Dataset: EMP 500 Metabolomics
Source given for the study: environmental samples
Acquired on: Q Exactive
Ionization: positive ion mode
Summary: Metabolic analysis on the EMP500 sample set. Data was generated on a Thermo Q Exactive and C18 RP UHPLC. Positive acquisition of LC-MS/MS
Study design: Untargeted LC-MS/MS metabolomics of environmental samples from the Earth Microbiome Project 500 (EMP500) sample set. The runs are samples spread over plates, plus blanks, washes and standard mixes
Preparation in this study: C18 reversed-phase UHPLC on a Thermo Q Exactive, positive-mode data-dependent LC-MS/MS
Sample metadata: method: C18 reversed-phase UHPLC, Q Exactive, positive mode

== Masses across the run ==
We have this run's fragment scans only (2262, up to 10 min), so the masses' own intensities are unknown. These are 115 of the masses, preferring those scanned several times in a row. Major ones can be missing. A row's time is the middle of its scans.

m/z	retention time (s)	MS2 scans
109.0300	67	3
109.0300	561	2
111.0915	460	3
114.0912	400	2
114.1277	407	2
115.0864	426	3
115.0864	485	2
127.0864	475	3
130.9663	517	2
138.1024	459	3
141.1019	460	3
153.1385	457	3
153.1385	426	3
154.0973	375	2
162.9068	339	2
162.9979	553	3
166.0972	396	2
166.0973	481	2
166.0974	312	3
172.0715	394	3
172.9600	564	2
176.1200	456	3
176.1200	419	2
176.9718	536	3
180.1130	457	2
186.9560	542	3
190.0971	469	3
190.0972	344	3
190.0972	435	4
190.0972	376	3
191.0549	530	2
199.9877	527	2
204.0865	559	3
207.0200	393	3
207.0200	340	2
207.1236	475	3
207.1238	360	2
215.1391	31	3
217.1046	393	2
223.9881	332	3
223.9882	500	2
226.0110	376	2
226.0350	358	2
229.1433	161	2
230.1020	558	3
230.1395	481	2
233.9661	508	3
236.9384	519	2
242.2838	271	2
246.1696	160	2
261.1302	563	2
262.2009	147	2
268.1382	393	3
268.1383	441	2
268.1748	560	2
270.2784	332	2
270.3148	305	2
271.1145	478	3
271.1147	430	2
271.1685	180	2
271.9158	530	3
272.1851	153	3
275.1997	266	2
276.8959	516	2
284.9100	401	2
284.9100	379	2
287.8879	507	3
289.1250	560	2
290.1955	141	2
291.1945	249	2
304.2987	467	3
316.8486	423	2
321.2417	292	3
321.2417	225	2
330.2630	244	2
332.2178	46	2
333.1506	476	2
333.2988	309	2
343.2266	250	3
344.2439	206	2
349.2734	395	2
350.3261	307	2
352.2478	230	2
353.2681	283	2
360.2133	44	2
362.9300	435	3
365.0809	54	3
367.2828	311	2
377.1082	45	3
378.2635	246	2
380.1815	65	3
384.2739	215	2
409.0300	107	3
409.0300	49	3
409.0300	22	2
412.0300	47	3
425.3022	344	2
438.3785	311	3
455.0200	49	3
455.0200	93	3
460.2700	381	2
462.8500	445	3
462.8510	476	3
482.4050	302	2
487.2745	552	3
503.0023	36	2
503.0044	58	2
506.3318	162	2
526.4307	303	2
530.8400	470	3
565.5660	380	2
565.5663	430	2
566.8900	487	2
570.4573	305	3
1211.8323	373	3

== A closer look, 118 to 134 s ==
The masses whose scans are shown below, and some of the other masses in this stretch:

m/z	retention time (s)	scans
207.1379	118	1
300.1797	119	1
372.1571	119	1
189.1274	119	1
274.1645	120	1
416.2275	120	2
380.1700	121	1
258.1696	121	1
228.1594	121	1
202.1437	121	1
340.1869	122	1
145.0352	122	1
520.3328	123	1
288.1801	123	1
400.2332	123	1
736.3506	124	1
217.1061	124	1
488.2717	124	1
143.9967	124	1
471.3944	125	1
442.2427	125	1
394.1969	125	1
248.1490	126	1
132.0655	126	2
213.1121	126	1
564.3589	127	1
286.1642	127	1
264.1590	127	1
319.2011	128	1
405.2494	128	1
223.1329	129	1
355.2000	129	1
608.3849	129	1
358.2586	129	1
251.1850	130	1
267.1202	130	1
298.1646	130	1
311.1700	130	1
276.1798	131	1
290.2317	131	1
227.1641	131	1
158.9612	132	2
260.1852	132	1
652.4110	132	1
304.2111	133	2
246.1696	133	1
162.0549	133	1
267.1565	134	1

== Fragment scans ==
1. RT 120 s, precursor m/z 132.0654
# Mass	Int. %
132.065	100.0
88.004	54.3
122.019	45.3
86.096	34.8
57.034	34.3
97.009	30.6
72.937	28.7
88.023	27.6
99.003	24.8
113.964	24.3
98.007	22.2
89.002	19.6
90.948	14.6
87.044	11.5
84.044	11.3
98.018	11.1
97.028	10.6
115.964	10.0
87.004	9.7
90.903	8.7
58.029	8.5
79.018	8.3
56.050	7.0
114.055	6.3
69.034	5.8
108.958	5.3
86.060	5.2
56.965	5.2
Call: Ion formula probably C5H10NO3+. This spectrum alone may not be enough to confirm it. Some main peaks are unassigned, so the spectrum may be mixed.

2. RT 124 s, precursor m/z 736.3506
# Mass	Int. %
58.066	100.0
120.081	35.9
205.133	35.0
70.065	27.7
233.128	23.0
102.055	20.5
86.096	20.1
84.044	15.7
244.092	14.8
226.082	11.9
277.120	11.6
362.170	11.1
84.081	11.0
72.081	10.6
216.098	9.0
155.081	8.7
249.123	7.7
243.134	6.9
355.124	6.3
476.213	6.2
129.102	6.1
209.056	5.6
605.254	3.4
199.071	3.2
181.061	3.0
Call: Fragments with one fitting formula: 155.081 C7H11N2O2+, 129.102 C6H13N2O+, 120.081 C8H10N+, 102.055 C4H8NO2+, 86.096 C5H12N+, 84.081 C5H10N+, 84.044 C4H6NO+, 72.081 C4H10N+, 70.065 C4H8N+, 58.066 C3H8N+. Commonly read as 120.081 (phenylalanine immonium), 86.096 (leucine or isoleucine immonium), 84.044 (glutamate or glutamine fragment), though other structures fit.

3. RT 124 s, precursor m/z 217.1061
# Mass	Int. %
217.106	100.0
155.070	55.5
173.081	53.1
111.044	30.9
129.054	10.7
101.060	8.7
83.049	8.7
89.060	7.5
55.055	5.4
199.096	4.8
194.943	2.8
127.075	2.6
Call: [M+H]+ of C10H16O5; best candidate, uncertain: Lactone G (AA-DEG), O=C1CCCCC(=O)OCCOCCO1. (p = 0.62).
Assigned peaks: 55.055 C4H7+; 83.049 C5H7O+; 89.060 C4H9O2+; 101.060 C5H9O2+; 111.044 C6H7O2+; 127.075 C7H11O2+; 129.054 C6H9O3+; 155.070 C8H11O3+; 173.081 C8H13O4+; 199.096 C10H15O4+; 217.106 precursor
Chance of each structure for C10H16O5 [M+H]+: Lactone G (AA-DEG), O=C1CCCCC(=O)OCCOCCO1: 62%; other: 38%

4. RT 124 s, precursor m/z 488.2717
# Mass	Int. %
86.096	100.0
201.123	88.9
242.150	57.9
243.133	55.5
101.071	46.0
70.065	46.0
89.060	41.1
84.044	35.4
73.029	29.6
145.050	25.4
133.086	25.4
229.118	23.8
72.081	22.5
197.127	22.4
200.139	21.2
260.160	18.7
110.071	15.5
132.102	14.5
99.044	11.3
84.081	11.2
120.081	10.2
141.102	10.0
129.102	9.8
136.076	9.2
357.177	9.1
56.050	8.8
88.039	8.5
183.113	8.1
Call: C21H38N5O8+; most likely C21H37N5O8 as [M+H]+. No structure assigned. (p = 0.94).
Assigned peaks: 56.050 C3H6N+; 70.065 C4H8N+; 72.081 C4H10N+; 73.029 C3H5O2+; 84.044 C4H6NO+; 84.081 C5H10N+; 86.096 C5H12N+; 88.039 C3H6NO2+; 89.060 C4H9O2+; 99.044 C5H7O2+; 101.071 C4H9N2O+; 110.071 C5H8N3+; 120.081 C8H10N+; 129.102 C6H13N2O+; 132.102 C6H14NO2+; 133.086 C6H13O3+; 136.076 C8H10NO+; 141.102 C7H13N2O+; 145.050 C6H9O4+; 183.113 C9H15N2O2+; 197.127 C10H17N2O2+; 200.139 C9H18N3O2+; 201.123 C9H17N2O3+; 229.118 C10H17N2O4+; 242.150 C11H20N3O3+; 243.133 C11H19N2O4+; 260.160 C11H22N3O4+; 357.177 C15H25N4O6+

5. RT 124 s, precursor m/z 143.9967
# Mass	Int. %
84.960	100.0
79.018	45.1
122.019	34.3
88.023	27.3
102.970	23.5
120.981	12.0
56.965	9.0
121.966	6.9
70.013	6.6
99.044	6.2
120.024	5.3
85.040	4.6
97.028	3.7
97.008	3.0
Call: Fragments with one fitting formula: 79.018 C5H3O+.

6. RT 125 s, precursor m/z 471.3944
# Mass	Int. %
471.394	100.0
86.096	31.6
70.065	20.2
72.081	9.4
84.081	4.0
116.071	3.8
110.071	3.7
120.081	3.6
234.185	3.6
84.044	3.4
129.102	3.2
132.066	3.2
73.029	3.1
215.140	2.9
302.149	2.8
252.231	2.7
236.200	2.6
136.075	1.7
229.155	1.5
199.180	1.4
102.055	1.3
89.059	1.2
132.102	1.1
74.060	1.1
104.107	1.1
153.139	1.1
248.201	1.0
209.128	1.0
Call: Ion formula probably C30H51N2O2+. (p = 0.50).
Assigned peaks: 70.065 C4H8N+; 72.081 C4H10N+; 73.029 C3H5O2+; 84.044 C4H6NO+; 84.081 C5H10N+; 86.096 C5H12N+; 102.055 C4H8NO2+; 116.071 C5H10NO2+; 120.081 C8H10N+; 129.102 C6H13N2O+; 136.075 C8H10NO+; 199.180 C11H23N2O+; 234.185 C15H24NO+; 236.200 C15H26NO+; 252.231 C16H30NO+; 471.394 precursor
Chance of each structure for C30H50N2O2 [M+H]+: Petrosin, CC1CN2CCCC3CCCCCC4C(=O)C(C)CN5CCCC(CCCCCC(C1=O)C32)C45: 23%; other: 77%

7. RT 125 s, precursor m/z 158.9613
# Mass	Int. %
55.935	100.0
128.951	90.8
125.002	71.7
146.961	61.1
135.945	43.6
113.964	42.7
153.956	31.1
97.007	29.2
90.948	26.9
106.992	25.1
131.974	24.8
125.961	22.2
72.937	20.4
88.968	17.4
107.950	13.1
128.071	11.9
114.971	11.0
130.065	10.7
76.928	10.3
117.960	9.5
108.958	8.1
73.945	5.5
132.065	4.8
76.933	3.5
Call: Likely salt cluster ion. (p = 0.80)

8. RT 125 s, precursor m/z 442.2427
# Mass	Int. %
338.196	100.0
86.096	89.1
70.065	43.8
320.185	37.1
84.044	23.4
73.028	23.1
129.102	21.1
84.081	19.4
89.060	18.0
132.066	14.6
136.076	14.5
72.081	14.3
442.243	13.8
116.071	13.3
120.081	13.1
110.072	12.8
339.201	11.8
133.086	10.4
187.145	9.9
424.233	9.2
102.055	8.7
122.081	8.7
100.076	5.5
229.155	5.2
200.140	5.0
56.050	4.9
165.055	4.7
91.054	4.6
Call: Level 4: C22H36NO8+.
Assigned peaks: 56.050 C3H6N+; 70.065 C4H8N+; 72.081 C4H10N+; 73.028 C3H5O2+; 84.044 C4H6NO+; 84.081 C5H10N+; 86.096 C5H12N+; 89.060 C4H9O2+; 91.054 C7H7+; 100.076 C5H10NO+; 102.055 C4H8NO2+; 116.071 C5H10NO2+; 120.081 C8H10N+; 122.081 C4H12NO3+; 132.066 C5H10NO3+; 133.086 C6H13O3+; 136.076 C8H10NO+; 165.055 C9H9O3+; 320.185 C18H26NO4+; 338.196 C18H28NO5+; 424.233 C22H34NO7+; 442.243 precursor

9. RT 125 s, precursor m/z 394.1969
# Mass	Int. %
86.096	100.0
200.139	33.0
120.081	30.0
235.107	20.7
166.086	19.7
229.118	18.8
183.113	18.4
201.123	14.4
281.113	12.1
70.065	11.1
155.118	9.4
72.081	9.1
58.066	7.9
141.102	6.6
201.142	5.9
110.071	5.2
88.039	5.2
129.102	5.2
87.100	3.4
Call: C19H28N3O6+; most likely C19H27N3O6 as [M+H]+. No structure assigned. (p = 0.97).
Assigned peaks: 58.066 C3H8N+; 70.065 C4H8N+; 72.081 C4H10N+; 86.096 C5H12N+; 88.039 C3H6NO2+; 110.071 C5H8N3+; 120.081 C8H10N+; 129.102 C6H13N2O+; 141.102 C7H13N2O+; 155.118 C8H15N2O+; 166.086 C9H12NO2+; 183.113 C9H15N2O2+; 200.139 C9H18N3O2+; 201.123 C9H17N2O3+; 229.118 C10H17N2O4+; 235.107 C12H15N2O3+; 281.113 C13H17N2O5+

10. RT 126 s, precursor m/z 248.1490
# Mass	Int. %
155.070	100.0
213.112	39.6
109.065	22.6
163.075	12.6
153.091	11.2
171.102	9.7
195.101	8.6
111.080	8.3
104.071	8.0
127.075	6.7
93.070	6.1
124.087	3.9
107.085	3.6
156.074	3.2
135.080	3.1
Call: C11H22NO5+; most likely C11H18O5 as [M+NH4]+. No structure assigned. (p = 0.99).
Assigned peaks: 93.070 C7H9+; 109.065 C7H9O+; 111.080 C7H11O+; 127.075 C7H11O2+; 153.091 C9H13O2+; 155.070 C8H11O3+; 163.075 C10H11O2+; 171.102 C9H15O3+; 195.101 C11H15O3+; 213.112 C11H17O4+

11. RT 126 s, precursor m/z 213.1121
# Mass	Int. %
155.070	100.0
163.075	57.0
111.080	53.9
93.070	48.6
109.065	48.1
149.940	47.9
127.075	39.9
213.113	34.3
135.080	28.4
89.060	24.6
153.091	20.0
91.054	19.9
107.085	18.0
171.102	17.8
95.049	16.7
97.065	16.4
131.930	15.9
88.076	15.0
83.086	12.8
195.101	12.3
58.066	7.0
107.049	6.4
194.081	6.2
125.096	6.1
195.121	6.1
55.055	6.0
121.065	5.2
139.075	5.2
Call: Elutes with scan 10, and together they fit one molecule, C11H18O5, as [M+NH4]+ there and [M+H-H2O]+ here. The ion is then C11H17O4+.
Assigned peaks: 55.055 C4H7+; 83.086 C6H11+; 89.060 C4H9O2+; 91.054 C7H7+; 93.070 C7H9+; 95.049 C6H7O+; 97.065 C6H9O+; 107.049 C7H7O+; 107.085 C8H11+; 109.065 C7H9O+; 111.080 C7H11O+; 121.065 C8H9O+; 125.096 C8H13O+; 127.075 C7H11O2+; 135.080 C9H11O+; 139.075 C8H11O2+; 153.091 C9H13O2+; 155.070 C8H11O3+; 163.075 C10H11O2+; 171.102 C9H15O3+; 195.101 C11H15O3+; 213.113 precursor

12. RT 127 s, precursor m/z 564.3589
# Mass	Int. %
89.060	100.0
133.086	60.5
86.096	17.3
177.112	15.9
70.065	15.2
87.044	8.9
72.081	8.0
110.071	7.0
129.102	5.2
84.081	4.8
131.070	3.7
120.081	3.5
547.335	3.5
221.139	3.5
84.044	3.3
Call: The ion is C24H54NO13+. (p = 1.00).
Assigned peaks: 87.044 C4H7O2+; 89.060 C4H9O2+; 133.086 C6H13O3+; 177.112 C8H17O4+

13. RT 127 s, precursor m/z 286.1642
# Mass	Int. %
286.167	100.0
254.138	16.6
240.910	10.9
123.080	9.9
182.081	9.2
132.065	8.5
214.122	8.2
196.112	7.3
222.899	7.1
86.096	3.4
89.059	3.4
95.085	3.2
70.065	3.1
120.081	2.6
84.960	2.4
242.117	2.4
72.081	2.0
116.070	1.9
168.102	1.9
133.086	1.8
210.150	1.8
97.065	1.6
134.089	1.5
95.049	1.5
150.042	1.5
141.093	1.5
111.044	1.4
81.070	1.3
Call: Ion formula probably C14H24NO5+. (p = 0.65).
Assigned peaks: 70.065 C4H8N+; 72.081 C4H10N+; 81.070 C6H9+; 86.096 C5H12N+; 89.059 C4H9O2+; 95.049 C6H7O+; 95.085 C7H11+; 97.065 C6H9O+; 111.044 C6H7O2+; 116.070 C5H10NO2+; 120.081 C8H10N+; 123.080 C8H11O+; 132.065 C5H10NO3+; 133.086 C6H13O3+; 168.102 C9H14NO2+; 182.081 C9H12NO3+; 196.112 C14H14N+; 210.150 C12H20NO2+; 214.122 C14H16NO+; 254.138 C13H20NO4+; 286.167 precursor

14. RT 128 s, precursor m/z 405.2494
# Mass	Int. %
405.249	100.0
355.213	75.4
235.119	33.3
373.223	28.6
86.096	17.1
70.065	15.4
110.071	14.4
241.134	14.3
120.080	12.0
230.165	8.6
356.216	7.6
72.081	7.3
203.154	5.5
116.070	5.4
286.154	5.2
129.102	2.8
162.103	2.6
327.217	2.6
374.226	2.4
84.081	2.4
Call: Candidate ion formulas, none certain: C21H33N4O4+, score 0.26. Neutral losses: CH4O to 373.223. Fragments with one fitting formula: 120.080 C8H10N+, 116.070 C5H10NO2+, 110.071 C5H8N3+, 86.096 C5H12N+, 72.081 C4H10N+, 70.065 C4H8N+. Commonly read as 120.080 (phenylalanine immonium), 110.071 (histidine immonium), 86.096 (leucine or isoleucine immonium), though other structures fit.

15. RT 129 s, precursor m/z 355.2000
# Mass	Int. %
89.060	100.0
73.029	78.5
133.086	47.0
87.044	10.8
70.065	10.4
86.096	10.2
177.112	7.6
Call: Fragments with one fitting formula: 133.086 C6H13O3+, 89.060 C4H9O2+, 87.044 C4H7O2+, 86.096 C5H12N+, 73.029 C3H5O2+, 70.065 C4H8N+. Commonly read as 133.086 (polyethylene glycol unit), 89.060 (polyethylene glycol unit), though other structures fit.

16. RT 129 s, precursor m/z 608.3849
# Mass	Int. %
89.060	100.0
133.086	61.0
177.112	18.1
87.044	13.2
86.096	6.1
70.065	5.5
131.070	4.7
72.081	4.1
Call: The ion is C26H58NO14+. (p = 0.99).
Assigned peaks: 87.044 C4H7O2+; 89.060 C4H9O2+; 131.070 C6H11O3+; 133.086 C6H13O3+; 177.112 C8H17O4+

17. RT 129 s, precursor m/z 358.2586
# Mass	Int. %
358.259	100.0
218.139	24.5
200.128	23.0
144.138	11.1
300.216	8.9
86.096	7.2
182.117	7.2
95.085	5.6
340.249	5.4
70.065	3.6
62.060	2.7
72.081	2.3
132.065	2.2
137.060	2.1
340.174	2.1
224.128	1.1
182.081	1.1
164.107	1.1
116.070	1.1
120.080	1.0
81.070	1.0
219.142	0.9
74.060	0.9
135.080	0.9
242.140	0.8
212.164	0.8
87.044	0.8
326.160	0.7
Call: Ion formula probably C19H36NO5+. (p = 0.55).
Assigned peaks: 62.060 C2H8NO+; 70.065 C4H8N+; 72.081 C4H10N+; 81.070 C6H9+; 86.096 C5H12N+; 95.085 C7H11+; 116.070 C5H10NO2+; 120.080 C8H10N+; 132.065 C5H10NO3+; 137.060 C8H9O2+; 144.138 C8H18NO+; 164.107 C10H14NO+; 182.081 C9H12NO3+; 182.117 C10H16NO2+; 200.128 C10H18NO3+; 218.139 C10H20NO4+; 300.216 C16H30NO4+; 340.249 C19H34NO4+; 358.259 precursor

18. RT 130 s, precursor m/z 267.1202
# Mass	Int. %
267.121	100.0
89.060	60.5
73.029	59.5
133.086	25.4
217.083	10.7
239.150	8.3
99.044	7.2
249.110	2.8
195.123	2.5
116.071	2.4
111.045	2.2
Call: C12H20NaO5+; most likely C12H20O5 as [M+Na]+. No structure assigned. A better scan would help confirm this. (p = 0.71).
Assigned peaks: 73.029 C3H5O2+; 89.060 C4H9O2+; 99.044 C5H7O2+; 133.086 C6H13O3+; 195.123 C8H19O5+; 249.110 C12H18NaO4+; 267.121 precursor

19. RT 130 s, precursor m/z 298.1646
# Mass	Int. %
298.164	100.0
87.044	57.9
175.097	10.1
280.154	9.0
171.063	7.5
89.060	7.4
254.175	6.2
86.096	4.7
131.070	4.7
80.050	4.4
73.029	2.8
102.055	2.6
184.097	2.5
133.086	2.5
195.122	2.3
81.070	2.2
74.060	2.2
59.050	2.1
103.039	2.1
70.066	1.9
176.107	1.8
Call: Ion formula probably C15H24NO5+. (p = 0.85).
Assigned peaks: 73.029 C3H5O2+; 80.050 C5H6N+; 86.096 C5H12N+; 87.044 C4H7O2+; 89.060 C4H9O2+; 102.055 C4H8NO2+; 131.070 C6H11O3+; 133.086 C6H13O3+; 175.097 C8H15O4+; 184.097 C9H14NO3+; 254.175 C14H24NO3+; 280.154 C15H22NO4+; 298.164 precursor

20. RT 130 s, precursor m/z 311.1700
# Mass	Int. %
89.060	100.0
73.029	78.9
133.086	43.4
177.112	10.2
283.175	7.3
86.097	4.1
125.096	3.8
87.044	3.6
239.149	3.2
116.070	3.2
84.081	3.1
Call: C13H27O8+; most likely C13H26O8 as [M+H]+. No structure assigned. (p = 0.97). Likely class: Carboxylic acids and derivatives.
Assigned peaks: 73.029 C3H5O2+; 89.060 C4H9O2+; 133.086 C6H13O3+; 177.112 C8H17O4+; 283.175 C12H27O7+
Chance of each structure for C13H26O8 [M+H]+: O=COCCOCCOCCOCCOCCOCCO: 58%; O=C(O)CCOCCOCCOCCOCCOCCO: 3%; other: 39%

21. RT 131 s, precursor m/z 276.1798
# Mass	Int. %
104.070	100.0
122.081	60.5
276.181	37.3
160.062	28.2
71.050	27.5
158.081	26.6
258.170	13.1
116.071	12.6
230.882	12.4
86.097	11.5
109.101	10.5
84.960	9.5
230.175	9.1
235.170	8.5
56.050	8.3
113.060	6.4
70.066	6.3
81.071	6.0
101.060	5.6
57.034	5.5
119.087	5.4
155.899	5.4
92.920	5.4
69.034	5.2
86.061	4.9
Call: C13H26NO5+; most likely C13H25NO5 as [M+H]+. No structure assigned. (p = 0.90).
Assigned peaks: 56.050 C3H6N+; 57.034 C3H5O+; 69.034 C4H5O+; 70.066 C4H8N+; 71.050 C4H7O+; 81.071 C6H9+; 86.061 C4H8NO+; 86.097 C5H12N+; 101.060 C5H9O2+; 104.070 C4H10NO2+; 109.101 C8H13+; 113.060 C6H9O2+; 116.071 C5H10NO2+; 122.081 C4H12NO3+; 158.081 C7H12NO3+; 230.175 C12H24NO3+; 258.170 C13H24NO4+; 276.181 precursor

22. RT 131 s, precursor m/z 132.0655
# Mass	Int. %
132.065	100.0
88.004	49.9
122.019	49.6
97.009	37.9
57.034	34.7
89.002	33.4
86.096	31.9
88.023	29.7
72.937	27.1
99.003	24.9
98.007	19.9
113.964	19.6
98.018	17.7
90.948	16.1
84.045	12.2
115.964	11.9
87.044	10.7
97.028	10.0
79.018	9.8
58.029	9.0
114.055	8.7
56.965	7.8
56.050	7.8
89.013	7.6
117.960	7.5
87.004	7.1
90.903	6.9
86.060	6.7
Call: Ion formula probably C5H10NO3+. This spectrum alone may not be enough to confirm it. Some main peaks are unassigned, so the spectrum may be mixed.

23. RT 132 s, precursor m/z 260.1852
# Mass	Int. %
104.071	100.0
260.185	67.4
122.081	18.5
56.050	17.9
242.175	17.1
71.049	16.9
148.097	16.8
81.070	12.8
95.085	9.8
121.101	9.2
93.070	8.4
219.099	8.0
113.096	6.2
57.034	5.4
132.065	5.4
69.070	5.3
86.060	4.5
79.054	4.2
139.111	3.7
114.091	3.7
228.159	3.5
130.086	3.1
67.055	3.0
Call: The ion is C13H26NO4+. (p = 1.00).
Assigned peaks: 56.050 C3H6N+; 57.034 C3H5O+; 69.070 C5H9+; 71.049 C4H7O+; 79.054 C6H7+; 81.070 C6H9+; 86.060 C4H8NO+; 93.070 C7H9+; 95.085 C7H11+; 104.071 C4H10NO2+; 113.096 C7H13O+; 121.101 C9H13+; 122.081 C4H12NO3+; 132.065 C5H10NO3+; 148.097 C6H14NO3+; 242.175 C13H24NO3+; 260.185 precursor

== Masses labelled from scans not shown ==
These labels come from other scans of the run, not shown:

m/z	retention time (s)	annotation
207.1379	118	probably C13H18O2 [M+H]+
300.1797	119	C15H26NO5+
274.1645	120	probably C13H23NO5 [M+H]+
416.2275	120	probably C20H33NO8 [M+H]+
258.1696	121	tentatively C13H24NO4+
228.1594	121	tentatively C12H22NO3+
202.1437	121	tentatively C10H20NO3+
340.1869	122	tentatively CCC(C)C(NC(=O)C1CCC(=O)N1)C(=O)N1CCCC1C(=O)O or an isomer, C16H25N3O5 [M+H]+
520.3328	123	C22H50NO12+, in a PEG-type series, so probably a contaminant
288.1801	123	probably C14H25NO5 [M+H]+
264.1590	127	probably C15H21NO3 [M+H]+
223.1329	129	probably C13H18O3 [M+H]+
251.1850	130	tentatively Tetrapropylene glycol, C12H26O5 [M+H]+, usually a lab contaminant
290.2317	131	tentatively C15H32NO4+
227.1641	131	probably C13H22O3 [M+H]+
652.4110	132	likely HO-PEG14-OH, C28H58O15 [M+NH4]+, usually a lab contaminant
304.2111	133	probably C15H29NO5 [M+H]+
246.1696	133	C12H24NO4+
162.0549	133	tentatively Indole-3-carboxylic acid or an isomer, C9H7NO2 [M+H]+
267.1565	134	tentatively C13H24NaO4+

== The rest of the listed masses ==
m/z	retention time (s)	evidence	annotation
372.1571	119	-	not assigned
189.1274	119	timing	probably [M+H-H2O]+ of the molecule that gives 207.1379 (C13H18O2)
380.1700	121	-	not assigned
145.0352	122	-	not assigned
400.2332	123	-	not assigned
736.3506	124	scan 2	not assigned
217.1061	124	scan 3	tentatively Lactone G (AA-DEG), C10H16O5 [M+H]+, usually a lab contaminant
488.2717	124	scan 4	probably C21H37N5O8 [M+H]+
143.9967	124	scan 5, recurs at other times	not assigned (perhaps background, or a peak's tail)
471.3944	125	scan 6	tentatively C30H51N2O2+
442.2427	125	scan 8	C22H36NO8+
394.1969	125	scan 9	probably C19H27N3O6 [M+H]+
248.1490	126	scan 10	probably C11H18O5 [M+NH4]+
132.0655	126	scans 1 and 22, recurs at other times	tentatively C5H10NO3+ (the spectrum may be mixed) (perhaps background, or a peak's tail)
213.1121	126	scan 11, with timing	probably [M+H-H2O]+ of the molecule that gives 248.1490 (C11H18O5)
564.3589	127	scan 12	C24H54NO13+, in a PEG-type series, so probably a contaminant
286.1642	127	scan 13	tentatively C14H24NO5+
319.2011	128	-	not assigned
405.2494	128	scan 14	not assigned
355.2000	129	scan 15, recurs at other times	not assigned (perhaps background, or a peak's tail)
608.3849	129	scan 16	C26H58NO14+, in a PEG-type series, so probably a contaminant
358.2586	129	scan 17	tentatively C19H36NO5+
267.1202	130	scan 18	probably C12H20O5 [M+Na]+
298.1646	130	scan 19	tentatively C15H24NO5+
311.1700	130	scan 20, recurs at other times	probably C13H26O8 [M+H]+ (perhaps background, or a peak's tail)
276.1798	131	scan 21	probably C13H25NO5 [M+H]+
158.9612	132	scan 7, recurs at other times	probably a salt cluster ion (perhaps background, or a peak's tail)
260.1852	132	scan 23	C13H26NO4+

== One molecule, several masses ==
- At 118 s, 2 masses probably come from one molecule, C13H18O2: 207.1379 [M+H]+ and 189.1274 [M+H-H2O]+.
- At 126 s, 2 masses probably come from one molecule, C11H18O5: 248.1490 [M+NH4]+ and 213.1121 [M+H-H2O]+.